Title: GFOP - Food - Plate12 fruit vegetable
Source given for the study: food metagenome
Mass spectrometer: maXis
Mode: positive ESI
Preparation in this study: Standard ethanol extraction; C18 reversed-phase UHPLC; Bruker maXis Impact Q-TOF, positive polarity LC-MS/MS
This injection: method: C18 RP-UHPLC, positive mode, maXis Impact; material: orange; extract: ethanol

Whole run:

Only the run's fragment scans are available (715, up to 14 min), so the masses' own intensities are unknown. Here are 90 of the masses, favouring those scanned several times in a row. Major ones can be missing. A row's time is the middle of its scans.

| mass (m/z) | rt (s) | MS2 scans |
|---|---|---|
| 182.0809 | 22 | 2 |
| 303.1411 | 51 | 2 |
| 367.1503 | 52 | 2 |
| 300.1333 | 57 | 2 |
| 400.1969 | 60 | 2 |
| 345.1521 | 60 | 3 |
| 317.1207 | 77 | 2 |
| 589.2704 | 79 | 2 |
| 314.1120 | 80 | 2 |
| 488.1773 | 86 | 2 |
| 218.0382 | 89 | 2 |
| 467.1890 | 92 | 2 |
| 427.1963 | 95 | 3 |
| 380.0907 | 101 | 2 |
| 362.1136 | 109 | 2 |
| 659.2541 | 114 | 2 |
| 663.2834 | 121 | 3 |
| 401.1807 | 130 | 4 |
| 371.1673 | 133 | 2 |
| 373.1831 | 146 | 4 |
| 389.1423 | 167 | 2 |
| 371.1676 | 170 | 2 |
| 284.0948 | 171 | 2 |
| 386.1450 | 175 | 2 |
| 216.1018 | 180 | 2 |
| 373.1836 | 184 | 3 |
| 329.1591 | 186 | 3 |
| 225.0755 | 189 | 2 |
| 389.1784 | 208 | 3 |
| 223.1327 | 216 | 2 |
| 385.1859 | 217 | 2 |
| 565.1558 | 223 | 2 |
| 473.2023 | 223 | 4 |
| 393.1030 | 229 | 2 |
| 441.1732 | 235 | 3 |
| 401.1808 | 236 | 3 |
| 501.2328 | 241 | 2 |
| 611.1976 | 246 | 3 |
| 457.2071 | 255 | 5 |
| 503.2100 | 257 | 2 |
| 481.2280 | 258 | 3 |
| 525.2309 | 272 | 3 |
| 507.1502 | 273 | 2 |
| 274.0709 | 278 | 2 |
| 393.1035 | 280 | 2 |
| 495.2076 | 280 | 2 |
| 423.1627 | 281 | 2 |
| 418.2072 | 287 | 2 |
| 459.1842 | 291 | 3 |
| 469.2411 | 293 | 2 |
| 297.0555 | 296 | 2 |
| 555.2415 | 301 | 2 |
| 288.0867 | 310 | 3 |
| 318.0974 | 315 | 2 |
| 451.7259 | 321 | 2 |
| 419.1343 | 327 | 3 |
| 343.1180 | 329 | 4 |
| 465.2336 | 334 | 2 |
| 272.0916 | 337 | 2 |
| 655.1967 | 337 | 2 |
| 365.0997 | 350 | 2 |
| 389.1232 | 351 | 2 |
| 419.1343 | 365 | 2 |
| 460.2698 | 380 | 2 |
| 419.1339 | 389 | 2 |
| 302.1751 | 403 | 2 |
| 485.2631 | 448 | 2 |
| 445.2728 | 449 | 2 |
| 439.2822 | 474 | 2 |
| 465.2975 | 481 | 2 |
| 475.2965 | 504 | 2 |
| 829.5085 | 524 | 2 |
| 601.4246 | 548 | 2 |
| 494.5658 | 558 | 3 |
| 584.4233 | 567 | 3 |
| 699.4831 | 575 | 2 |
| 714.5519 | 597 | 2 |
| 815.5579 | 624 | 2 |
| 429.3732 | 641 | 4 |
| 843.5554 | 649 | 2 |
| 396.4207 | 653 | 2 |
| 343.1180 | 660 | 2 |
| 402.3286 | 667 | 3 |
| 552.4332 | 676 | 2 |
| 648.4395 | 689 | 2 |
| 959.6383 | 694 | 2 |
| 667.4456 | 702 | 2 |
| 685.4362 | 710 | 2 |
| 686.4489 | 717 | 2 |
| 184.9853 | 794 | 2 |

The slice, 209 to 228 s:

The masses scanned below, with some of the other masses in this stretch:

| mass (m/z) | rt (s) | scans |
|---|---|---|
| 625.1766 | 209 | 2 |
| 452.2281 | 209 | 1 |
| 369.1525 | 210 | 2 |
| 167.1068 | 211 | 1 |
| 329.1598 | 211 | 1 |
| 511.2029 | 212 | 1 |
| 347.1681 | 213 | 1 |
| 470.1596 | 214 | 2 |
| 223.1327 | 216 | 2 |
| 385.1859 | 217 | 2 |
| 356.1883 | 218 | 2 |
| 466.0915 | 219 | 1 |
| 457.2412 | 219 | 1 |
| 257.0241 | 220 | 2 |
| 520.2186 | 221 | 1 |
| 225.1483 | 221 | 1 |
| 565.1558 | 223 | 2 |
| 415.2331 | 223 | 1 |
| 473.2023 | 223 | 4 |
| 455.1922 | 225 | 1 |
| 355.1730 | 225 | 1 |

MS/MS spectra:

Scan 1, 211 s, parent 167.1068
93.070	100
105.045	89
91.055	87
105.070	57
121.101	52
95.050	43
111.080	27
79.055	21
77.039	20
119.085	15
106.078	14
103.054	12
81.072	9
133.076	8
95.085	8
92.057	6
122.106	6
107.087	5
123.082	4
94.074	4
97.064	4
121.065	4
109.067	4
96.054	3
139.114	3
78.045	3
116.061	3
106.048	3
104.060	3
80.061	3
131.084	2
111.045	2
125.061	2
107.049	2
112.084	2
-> C10H15O2+; most likely C10H14O2 as [M+H]+. No structure assigned. Confidence 0.72.
Peak assignments:
77.039 C6H5+ (C4H10O2 lost)
91.055 C7H7+ (C3H8O2 lost)
93.070 C7H9+ (C3H6O2 lost)
95.050 C6H7O+ (C4H8O lost)
95.085 C7H11+ (C3H4O2 lost)
97.064 C6H9O+ (C4H6O lost)
103.054 C8H7+
105.070 C8H9+ (C2H6O2 lost)
106.078 C8H10+•
111.080 C7H11O+ (C3H4O lost)
119.085 C9H11+ (CH4O2 lost)
121.101 C9H13+ (CH2O2 lost)
Candidates for C10H14O2 [M+H]+, with the chance of each:
Mintlactone, CC1=C2CCC(C)CC2OC1=O, p=9%
Rotundifolone, CC(C)=C1CCC2(C)OC2C1=O, p=5%
something else, p=86%

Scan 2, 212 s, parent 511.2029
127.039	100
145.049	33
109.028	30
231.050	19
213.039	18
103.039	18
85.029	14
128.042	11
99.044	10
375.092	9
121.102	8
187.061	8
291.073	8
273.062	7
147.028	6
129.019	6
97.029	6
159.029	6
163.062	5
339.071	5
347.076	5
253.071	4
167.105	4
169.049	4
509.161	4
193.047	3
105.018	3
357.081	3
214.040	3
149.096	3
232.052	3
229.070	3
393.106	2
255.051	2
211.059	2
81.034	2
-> C21H35O14+; most likely C21H34O14 as [M+H]+. No structure assigned. Confidence 0.96.
Peak assignments:
85.029 C4H5O2+
97.029 C5H5O2+
99.044 C5H7O2+
103.039 C4H7O3+
109.028 C6H5O2+
121.102 C9H13+
127.039 C6H7O3+
129.019 C5H5O4+
145.049 C6H9O4+
147.028 C5H7O5+
159.029 C6H7O5+
169.049 C8H9O4+
187.061 C8H11O5+
213.039 C9H9O6+
231.050 C9H11O7+
253.071 C12H13O6+

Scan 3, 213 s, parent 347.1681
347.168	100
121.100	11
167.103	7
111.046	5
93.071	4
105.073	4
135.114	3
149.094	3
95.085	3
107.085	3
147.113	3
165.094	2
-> Tentative composition C20H27O3S+. Confidence 0.50.
Peak assignments:
93.071 C7H9+
95.085 C7H11+
105.073 C5H13S+
107.085 C8H11+
121.100 C9H13+
165.094 C7H17O2S+
347.168 C20H27O3S+ (precursor)
Candidates for C20H26O3S [M+H]+, with the chance of each:
CC1(C)CCCC2=C1CC(=O)C(S(=O)(=O)c1ccccc1)CCC2, p=11%
something else, p=89%

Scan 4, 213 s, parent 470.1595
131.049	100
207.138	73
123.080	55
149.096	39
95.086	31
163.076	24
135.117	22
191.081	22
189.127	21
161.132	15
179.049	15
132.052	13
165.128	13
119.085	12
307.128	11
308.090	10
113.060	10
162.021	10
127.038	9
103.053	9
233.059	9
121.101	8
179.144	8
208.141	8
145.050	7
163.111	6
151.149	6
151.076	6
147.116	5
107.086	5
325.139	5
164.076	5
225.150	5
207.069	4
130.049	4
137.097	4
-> C20H28N3O8S+; most likely C20H27N3O8S as [M+H]+. No structure assigned. This scan alone may not settle the call. Confidence 0.87.
Peak assignments:
95.086 C7H11+
107.086 C8H11+
113.060 C6H9O2+
119.085 C9H11+
121.101 C9H13+
123.080 C8H11O+
130.049 C5H8NO3+
131.049 C9H7O+
135.117 C10H15+
145.050 C6H9O4+
147.116 C11H15+
149.096 C10H13O+
151.076 C9H11O2+
151.149 C11H19+
161.132 C12H17+
162.021 C5H8NO3S+
163.076 C10H11O2+
163.111 C11H15O+
165.128 C11H17O+
179.144 C12H19O+
189.127 C13H17O+
191.081 C10H11N2O2+
207.069 C8H15O4S+
207.138 C13H19O2+
307.128 C15H19N2O5+
308.090 C10H18N3O6S+
325.139 C15H21N2O6+
Candidates for C20H27N3O8S [M+H]+, with the chance of each:
COc1cc(C=CCSCC(NC(=O)CCC(N)C(=O)O)C(=O)NCC(=O)O)ccc1O, p=19%
COc1cc(C=CCNC(CCC(=O)NC(CS)C(=O)NCC(=O)O)C(=O)O)ccc1O (in silico), p=4%
something else, p=77%

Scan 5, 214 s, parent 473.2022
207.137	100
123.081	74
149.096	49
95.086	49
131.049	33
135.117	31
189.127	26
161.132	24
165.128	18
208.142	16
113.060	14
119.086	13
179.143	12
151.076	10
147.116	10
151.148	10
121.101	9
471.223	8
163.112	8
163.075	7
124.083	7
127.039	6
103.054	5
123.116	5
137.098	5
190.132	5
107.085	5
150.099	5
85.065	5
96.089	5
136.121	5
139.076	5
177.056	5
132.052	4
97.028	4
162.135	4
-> C22H33O11+; most likely C22H32O11 as [M+H]+. No structure assigned. Confidence 0.90.
Peak assignments:
85.065 C5H9O+
95.086 C7H11+
97.028 C5H5O2+
103.054 C8H7+
107.085 C8H11+
113.060 C6H9O2+
119.086 C9H11+
121.101 C9H13+
123.081 C8H11O+
123.116 C9H15+
127.039 C6H7O3+
131.049 C9H7O+
135.117 C10H15+
139.076 C8H11O2+
149.096 C10H13O+
151.076 C9H11O2+
151.148 C11H19+
161.132 C12H17+
163.075 C10H11O2+
163.112 C11H15O+
165.128 C11H17O+
177.056 C10H9O3+
179.143 C12H19O+
189.127 C13H17O+
207.137 C13H19O2+

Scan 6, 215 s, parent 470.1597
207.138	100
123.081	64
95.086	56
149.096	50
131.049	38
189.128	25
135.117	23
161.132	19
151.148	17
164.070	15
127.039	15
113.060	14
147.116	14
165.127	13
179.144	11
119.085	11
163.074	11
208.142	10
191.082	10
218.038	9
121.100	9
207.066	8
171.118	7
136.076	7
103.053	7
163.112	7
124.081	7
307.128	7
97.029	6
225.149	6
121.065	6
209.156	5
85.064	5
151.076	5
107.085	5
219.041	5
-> C20H28N3O8S+; most likely C20H27N3O8S as [M+H]+. No structure assigned. Confidence 0.89. Class: Carboxylic acids and derivatives. This scan alone may not settle the call.
Peak assignments:
85.064 C5H9O+
95.086 C7H11+
103.053 C8H7+
107.085 C8H11+
113.060 C6H9O2+
119.085 C9H11+
121.065 C8H9O+
121.100 C9H13+
123.081 C8H11O+
127.039 C6H7O3+
131.049 C9H7O+
135.117 C10H15+
136.076 C8H10NO+
147.116 C11H15+
149.096 C10H13O+
151.076 C9H11O2+
151.148 C11H19+
161.132 C12H17+
163.074 C8H9N3O+•
163.112 C11H15O+
164.070 C9H10NO2+
165.127 C11H17O+
179.144 C12H19O+
189.128 C13H17O+
191.082 C10H11N2O2+
207.066 C11H11O4+
207.138 C13H19O2+
218.038 C10H8N3OS+
225.149 C13H21O3+
307.128 C15H19N2O5+
Candidates for C20H27N3O8S [M+H]+, with the chance of each:
COc1cc(C=CCSCC(NC(=O)CCC(N)C(=O)O)C(=O)NCC(=O)O)ccc1O, p=19%
COc1cc(C=CCNC(CCC(=O)NC(CS)C(=O)NCC(=O)O)C(=O)O)ccc1O (in silico), p=4%
something else, p=77%

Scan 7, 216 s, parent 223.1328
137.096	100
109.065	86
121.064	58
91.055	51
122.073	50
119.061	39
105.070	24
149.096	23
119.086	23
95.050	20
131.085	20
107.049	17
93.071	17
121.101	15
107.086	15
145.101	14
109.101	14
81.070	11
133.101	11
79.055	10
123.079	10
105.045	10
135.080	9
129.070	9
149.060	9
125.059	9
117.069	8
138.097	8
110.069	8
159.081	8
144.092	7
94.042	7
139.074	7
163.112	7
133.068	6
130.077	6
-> C13H19O3+; most likely C13H18O3 as [M+H]+. No structure assigned. Confidence 0.91.
Peak assignments:
81.070 C6H9+
91.055 C7H7+
93.071 C7H9+
95.050 C6H7O+
105.070 C8H9+
107.049 C7H7O+
107.086 C8H11+
109.065 C7H9O+
109.101 C8H13+
117.069 C9H9+
119.086 C9H11+
121.064 C8H9O+
121.101 C9H13+
122.073 C8H10O+•
123.079 C8H11O+
125.059 C7H9O2+ (C6H10O lost)
129.070 C10H9+
131.085 C10H11+ (C3H8O3 lost)
133.101 C10H13+ (C3H6O3 lost)
135.080 C9H11O+ (C4H8O2 lost)
137.096 C9H13O+ (C4H6O2 lost)
145.101 C11H13+ (C2H6O3 lost)
149.060 C9H9O2+ (C4H10O lost)
149.096 C10H13O+ (C3H6O2 lost)
159.081 C11H11O+
163.112 C11H15O+ (C2H4O2 lost)

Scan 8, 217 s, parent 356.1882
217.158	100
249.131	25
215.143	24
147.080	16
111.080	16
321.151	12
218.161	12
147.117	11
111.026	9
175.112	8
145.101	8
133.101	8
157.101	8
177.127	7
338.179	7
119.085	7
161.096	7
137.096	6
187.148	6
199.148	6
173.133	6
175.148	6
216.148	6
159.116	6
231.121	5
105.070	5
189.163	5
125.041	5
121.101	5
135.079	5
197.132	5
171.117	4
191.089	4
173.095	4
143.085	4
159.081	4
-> The ion is C18H30NO4S+. Confidence 0.93.
Peak assignments:
105.070 C8H9+
111.026 C6H7S+
111.080 C7H11O+
119.085 C9H11+
121.101 C9H13+
125.041 C7H9S+
133.101 C10H13+
137.096 C9H13O+
145.101 C11H13+
147.080 C10H11O+
147.117 C11H15+
157.101 C12H13+
159.116 C12H15+
161.096 C11H13O+
171.117 C13H15+
173.133 C13H17+
175.112 C12H15O+
175.148 C13H19+
177.127 C12H17O+
187.148 C14H19+
189.163 C14H21+
197.132 C15H17+
199.148 C15H19+
215.143 C15H19O+
217.158 C15H21O+
249.131 C15H21OS+
321.151 C18H25O3S+ (H2O + NH3 lost)
338.179 C18H28NO3S+ (H2O lost)

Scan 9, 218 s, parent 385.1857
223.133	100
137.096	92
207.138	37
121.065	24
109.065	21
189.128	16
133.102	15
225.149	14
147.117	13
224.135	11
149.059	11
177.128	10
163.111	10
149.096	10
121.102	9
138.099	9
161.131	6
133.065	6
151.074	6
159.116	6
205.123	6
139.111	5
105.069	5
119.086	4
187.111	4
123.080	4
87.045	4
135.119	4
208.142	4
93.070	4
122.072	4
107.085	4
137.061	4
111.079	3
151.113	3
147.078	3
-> C19H29O8+; most likely C19H28O8 as [M+H]+. No structure assigned. Confidence 0.78.
Peak assignments:
87.045 C4H7O2+
105.069 C8H9+
109.065 C7H9O+
119.086 C9H11+
121.065 C8H9O+
121.102 C9H13+
123.080 C8H11O+
133.065 C9H9O+
133.102 C10H13+
137.096 C9H13O+
139.111 C9H15O+
147.117 C11H15+
149.059 C9H9O2+
149.096 C10H13O+
159.116 C12H15+
163.111 C11H15O+
177.128 C12H17O+
187.111 C13H15O+
189.128 C13H17O+
205.123 C13H17O2+
207.138 C13H19O2+
223.133 C13H19O3+
225.149 C13H21O3+

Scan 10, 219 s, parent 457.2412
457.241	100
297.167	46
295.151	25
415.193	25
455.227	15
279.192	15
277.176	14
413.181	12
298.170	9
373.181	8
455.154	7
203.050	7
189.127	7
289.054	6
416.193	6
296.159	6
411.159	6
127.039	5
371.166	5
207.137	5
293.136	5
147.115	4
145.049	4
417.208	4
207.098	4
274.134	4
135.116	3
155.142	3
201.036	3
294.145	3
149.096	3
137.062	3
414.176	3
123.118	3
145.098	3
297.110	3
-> Tentative composition C21H38NaO9+. Confidence 0.54.
Peak assignments:
123.118 C9H15+
127.039 C6H7O3+
145.049 C6H9O4+
149.096 C10H13O+
155.142 C10H19O+
189.127 C13H17O+
201.036 C6H10NaO6+
207.098 C10H16NaO3+
207.137 C13H19O2+
279.192 C15H28NaO3+
293.136 C14H22NaO5+
295.151 C14H24NaO5+
297.167 C14H26NaO5+
415.193 C18H32NaO9+ (C3H6 lost)
417.208 C18H34NaO9+ (C3H4 lost)
457.241 C21H38NaO9+ (precursor)

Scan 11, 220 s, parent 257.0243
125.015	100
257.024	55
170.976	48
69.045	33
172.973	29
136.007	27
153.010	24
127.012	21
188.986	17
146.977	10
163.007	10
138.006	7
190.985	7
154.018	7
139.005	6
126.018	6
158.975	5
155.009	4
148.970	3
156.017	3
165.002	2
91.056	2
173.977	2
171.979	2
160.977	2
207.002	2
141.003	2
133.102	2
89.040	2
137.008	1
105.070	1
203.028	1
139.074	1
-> [M+H]+ of C11H10Cl2N2O; best candidate, uncertain: 1-(2,4-dichlorophenyl)-2-imidazol-1-ylethanol, OC(Cn1ccnc1)c1ccc(Cl)cc1Cl. Confidence 0.68.
Peak assignments:
69.045 C3H5N2+
125.015 C7H6Cl+
136.007 C8H5Cl+•
139.005 C6H4ClN2+
146.977 C6H5Cl2+
153.010 C8H6ClO+
170.976 C8H5Cl2+ (C3H6N2O lost)
188.986 C8H7Cl2O+ (C3H4N2 lost)
257.024 C11H11Cl2N2O+ (precursor)
Candidates for C11H10Cl2N2O [M+H]+, with the chance of each:
1-(2,4-dichlorophenyl)-2-imidazol-1-ylethanol, OC(Cn1ccnc1)c1ccc(Cl)cc1Cl, p=68%
something else, p=32%

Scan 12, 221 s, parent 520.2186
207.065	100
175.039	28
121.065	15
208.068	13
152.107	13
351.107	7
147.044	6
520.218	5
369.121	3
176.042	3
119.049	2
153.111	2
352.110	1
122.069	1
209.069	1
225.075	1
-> C26H34NO10+; most likely C26H33NO10 as [M+H]+. No structure assigned. Confidence 0.99. Class: Cinnamic acids and derivatives.
Peak assignments:
121.065 C8H9O+
147.044 C9H7O2+
152.107 C9H14NO+
175.039 C10H7O3+
207.065 C11H11O4+
351.107 C17H19O8+
520.218 C26H34NO10+ (precursor)
Candidates for C26H33NO10 [M+H]+, with the chance of each:
CNCCc1ccc(OC2OC(COC(=O)C=Cc3cc(OC)c(O)c(OC)c3)C(O)C(O)C2O)cc1 (in silico), p=21%
something else, p=79%

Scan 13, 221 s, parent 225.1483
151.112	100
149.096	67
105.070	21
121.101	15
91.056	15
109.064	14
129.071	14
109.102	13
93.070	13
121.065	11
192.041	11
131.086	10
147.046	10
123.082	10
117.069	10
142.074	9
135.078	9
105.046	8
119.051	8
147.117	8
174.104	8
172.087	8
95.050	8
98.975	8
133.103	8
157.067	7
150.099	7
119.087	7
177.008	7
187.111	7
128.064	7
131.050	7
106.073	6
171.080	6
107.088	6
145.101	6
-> C13H21O3+; most likely C13H20O3 as [M+H]+. No structure assigned. Confidence 0.90.
Peak assignments:
93.070 C7H9+
105.070 C8H9+
109.064 C7H9O+
109.102 C8H13+
117.069 C9H9+
121.065 C8H9O+
121.101 C9H13+
131.086 C10H11+
145.101 C11H13+
147.117 C11H15+ (C2H6O3 lost)
149.096 C10H13O+ (C3H8O2 lost)
151.112 C10H15O+ (C3H6O2 lost)
Candidates for C13H20O3 [M+H]+, with the chance of each:
Methyl jasmonate, CCC=CCC1C(=O)CCC1CC(=O)OC, p=38%
CC1(C)CC(=O)C=C2CC(O)(CO)CCC21, p=5%
something else, p=57%

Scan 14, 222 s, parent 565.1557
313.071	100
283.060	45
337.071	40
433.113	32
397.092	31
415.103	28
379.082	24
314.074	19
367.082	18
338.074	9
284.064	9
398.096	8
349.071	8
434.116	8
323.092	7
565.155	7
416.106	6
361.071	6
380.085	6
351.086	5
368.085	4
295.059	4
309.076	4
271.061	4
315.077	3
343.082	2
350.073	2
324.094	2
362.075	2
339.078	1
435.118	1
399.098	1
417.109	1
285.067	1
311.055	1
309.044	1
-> C26H29O14+; most likely C26H28O14 as [M+H]+. No structure assigned. Confidence 0.95.
Peak assignments:
283.060 C16H11O5+
313.071 C17H13O6+
323.092 C19H15O5+
337.071 C19H13O6+
351.086 C20H15O6+
367.082 C20H15O7+
397.092 C21H17O8+
415.103 C21H19O9+
433.113 C21H21O10+
565.155 C26H29O14+ (precursor)
Candidates for C26H28O14 [M+H]+, with the chance of each:
O=c1cc(-c2ccc(O)cc2)oc2c(C3OC(CO)C(O)C(O)C3OC3OCC(O)C(O)C3O)c(O)cc(O)c12, p=34%
Isovitexin 2''-O-arabinoside, O=c1cc(-c2ccc(O)cc2)oc2cc(O)c(C3OC(CO)C(O)C(O)C3OC3OCC(O)C(O)C3O)c(O)c12, p=13%
something else, p=53%

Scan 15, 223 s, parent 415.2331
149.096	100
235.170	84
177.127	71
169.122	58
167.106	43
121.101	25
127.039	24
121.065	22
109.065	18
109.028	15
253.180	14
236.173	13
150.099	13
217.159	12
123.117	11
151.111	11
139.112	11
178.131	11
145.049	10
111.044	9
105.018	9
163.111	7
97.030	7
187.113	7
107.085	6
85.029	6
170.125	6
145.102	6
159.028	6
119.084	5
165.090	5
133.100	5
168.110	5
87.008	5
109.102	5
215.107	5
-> C21H35O8+; most likely C21H34O8 as [M+H]+. No structure assigned. Confidence 0.76.
Peak assignments:
85.029 C4H5O2+
87.008 C3H3O3+
105.018 C3H5O4+
107.085 C8H11+
109.028 C6H5O2+
109.065 C7H9O+
111.044 C6H7O2+
121.065 C8H9O+
121.101 C9H13+
123.117 C9H15+
127.039 C6H7O3+
139.112 C9H15O+
145.049 C6H9O4+
145.102 C11H13+
149.096 C10H13O+
151.111 C10H15O+
159.028 C6H7O5+
163.111 C11H15O+
165.090 C10H13O2+
167.106 C10H15O2+
169.122 C10H17O2+
177.127 C12H17O+
187.113 C13H15O+
215.107 C14H15O2+
217.159 C15H21O+
235.170 C15H23O2+
253.180 C15H25O3+
Candidates for C21H34O8 [M+H]+, with the chance of each:
CC1=C2CC(C(C)(C)O)C(OC3OC(CO)C(O)C(O)C3O)CC(C)C2CC1=O, p=21%
something else, p=79%

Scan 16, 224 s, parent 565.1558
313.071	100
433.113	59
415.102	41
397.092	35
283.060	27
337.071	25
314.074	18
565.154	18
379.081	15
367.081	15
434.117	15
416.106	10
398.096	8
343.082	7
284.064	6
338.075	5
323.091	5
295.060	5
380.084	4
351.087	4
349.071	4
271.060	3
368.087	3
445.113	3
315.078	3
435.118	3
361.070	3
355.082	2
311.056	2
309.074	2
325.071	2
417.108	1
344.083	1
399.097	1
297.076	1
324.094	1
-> C26H29O14+; most likely C26H28O14 as [M+H]+. No structure assigned. Confidence 1.00. Class: Flavonoids.
Peak assignments:
283.060 C16H11O5+
295.060 C17H11O5+
313.071 C17H13O6+
323.091 C19H15O5+
337.071 C19H13O6+
343.082 C18H15O7+
367.081 C20H15O7+
397.092 C21H17O8+
415.102 C21H19O9+
433.113 C21H21O10+
565.154 C26H29O14+ (precursor)
Candidates for C26H28O14 [M+H]+, with the chance of each:
Isovitexin 2''-O-arabinoside, O=c1cc(-c2ccc(O)cc2)oc2cc(O)c(C3OC(CO)C(O)C(O)C3OC3OCC(O)C(O)C3O)c(O)c12, p=10%
O=c1cc(-c2ccc(O)cc2)oc2c(C3OC(CO)C(O)C(O)C3OC3OCC(O)C(O)C3O)c(O)cc(O)c12, p=6%
O=c1cc(-c2ccc(O)cc2)oc2c(C3OC(CO)C(O)C(O)C3OC3OC(CO)C(O)C3O)c(O)cc(O)c12, p=4%
something else, p=80%

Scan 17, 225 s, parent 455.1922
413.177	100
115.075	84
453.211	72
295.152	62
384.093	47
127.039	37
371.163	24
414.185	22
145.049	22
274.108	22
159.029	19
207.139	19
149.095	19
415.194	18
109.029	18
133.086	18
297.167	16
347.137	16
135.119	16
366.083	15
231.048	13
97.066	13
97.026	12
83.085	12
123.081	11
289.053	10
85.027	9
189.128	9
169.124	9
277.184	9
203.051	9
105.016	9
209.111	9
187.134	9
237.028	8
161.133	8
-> Tentative composition C22H31O10+. This ion alone may not settle the call.

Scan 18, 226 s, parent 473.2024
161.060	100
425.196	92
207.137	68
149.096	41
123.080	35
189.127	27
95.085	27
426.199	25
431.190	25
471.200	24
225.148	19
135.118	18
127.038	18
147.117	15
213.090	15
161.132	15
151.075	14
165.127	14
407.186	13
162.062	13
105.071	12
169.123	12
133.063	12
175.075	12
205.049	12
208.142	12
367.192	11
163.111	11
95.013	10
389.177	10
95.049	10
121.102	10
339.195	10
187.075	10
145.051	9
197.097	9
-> C22H33O11+; most likely C22H32O11 as [M+H]+. No structure assigned. This scan alone may not settle the call. Confidence 0.85.
Peak assignments:
95.013 C5H3O2+
95.049 C6H7O+
95.085 C7H11+
105.071 C8H9+
121.102 C9H13+
123.080 C8H11O+
127.038 C6H7O3+
135.118 C10H15+
147.117 C11H15+
149.096 C10H13O+
151.075 C9H11O2+
161.060 C10H9O2+
161.132 C12H17+
163.111 C11H15O+
165.127 C11H17O+
169.123 C10H17O2+
175.075 C11H11O2+
187.075 C12H11O2+
189.127 C13H17O+
197.097 C14H13O+
205.049 C11H9O4+
207.137 C13H19O2+
225.148 C13H21O3+
431.190 C20H31O10+ (C2H2O lost)

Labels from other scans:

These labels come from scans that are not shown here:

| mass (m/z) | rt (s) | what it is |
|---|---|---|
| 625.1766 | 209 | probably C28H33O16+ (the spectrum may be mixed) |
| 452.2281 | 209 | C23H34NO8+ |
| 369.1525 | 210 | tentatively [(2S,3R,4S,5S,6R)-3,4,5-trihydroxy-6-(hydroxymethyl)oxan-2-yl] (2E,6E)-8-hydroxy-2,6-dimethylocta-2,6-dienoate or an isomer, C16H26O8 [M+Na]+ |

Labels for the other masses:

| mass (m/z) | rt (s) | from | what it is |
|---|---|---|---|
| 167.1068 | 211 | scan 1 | probably C10H14O2 [M+H]+ |
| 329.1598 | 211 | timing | probably [M+H-H2O]+ of the molecule that gives 369.1525 (C16H26O8) |
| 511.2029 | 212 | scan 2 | probably C21H34O14 [M+H]+ |
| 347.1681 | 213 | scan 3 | tentatively C20H27O3S+ |
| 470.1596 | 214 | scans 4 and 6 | probably C20H27N3O8S [M+H]+ |
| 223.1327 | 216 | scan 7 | probably C13H18O3 [M+H]+ |
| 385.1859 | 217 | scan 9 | probably C19H28O8 [M+H]+ |
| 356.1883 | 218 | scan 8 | C18H30NO4S+ |
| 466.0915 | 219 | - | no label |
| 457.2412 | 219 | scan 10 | tentatively C21H38NaO9+ |
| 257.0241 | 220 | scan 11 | tentatively 1-(2,4-dichlorophenyl)-2-imidazol-1-ylethanol, C11H10Cl2N2O [M+H]+ |
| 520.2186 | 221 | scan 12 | probably C26H33NO10 [M+H]+ |
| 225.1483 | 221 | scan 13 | probably C13H20O3 [M+H]+ |
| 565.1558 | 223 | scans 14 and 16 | probably C26H28O14 [M+H]+ |
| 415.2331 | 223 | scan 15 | probably C21H34O8 [M+H]+ |
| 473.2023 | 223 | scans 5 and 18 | probably C22H32O11 [M+H]+ |
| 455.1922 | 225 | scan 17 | tentatively C22H31O10+ |
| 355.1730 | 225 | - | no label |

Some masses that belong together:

- At 210 s, 2 masses probably come from one molecule, tentatively [(2S,3R,4S,5S,6R)-3,4,5-trihydroxy-6-(hydroxymethyl)oxan-2-yl] (2E,6E)-8-hydroxy-2,6-dimethylocta-2,6-dienoate or an isomer (C16H26O8): 369.1525 [M+Na]+ and 329.1598 [M+H-H2O]+.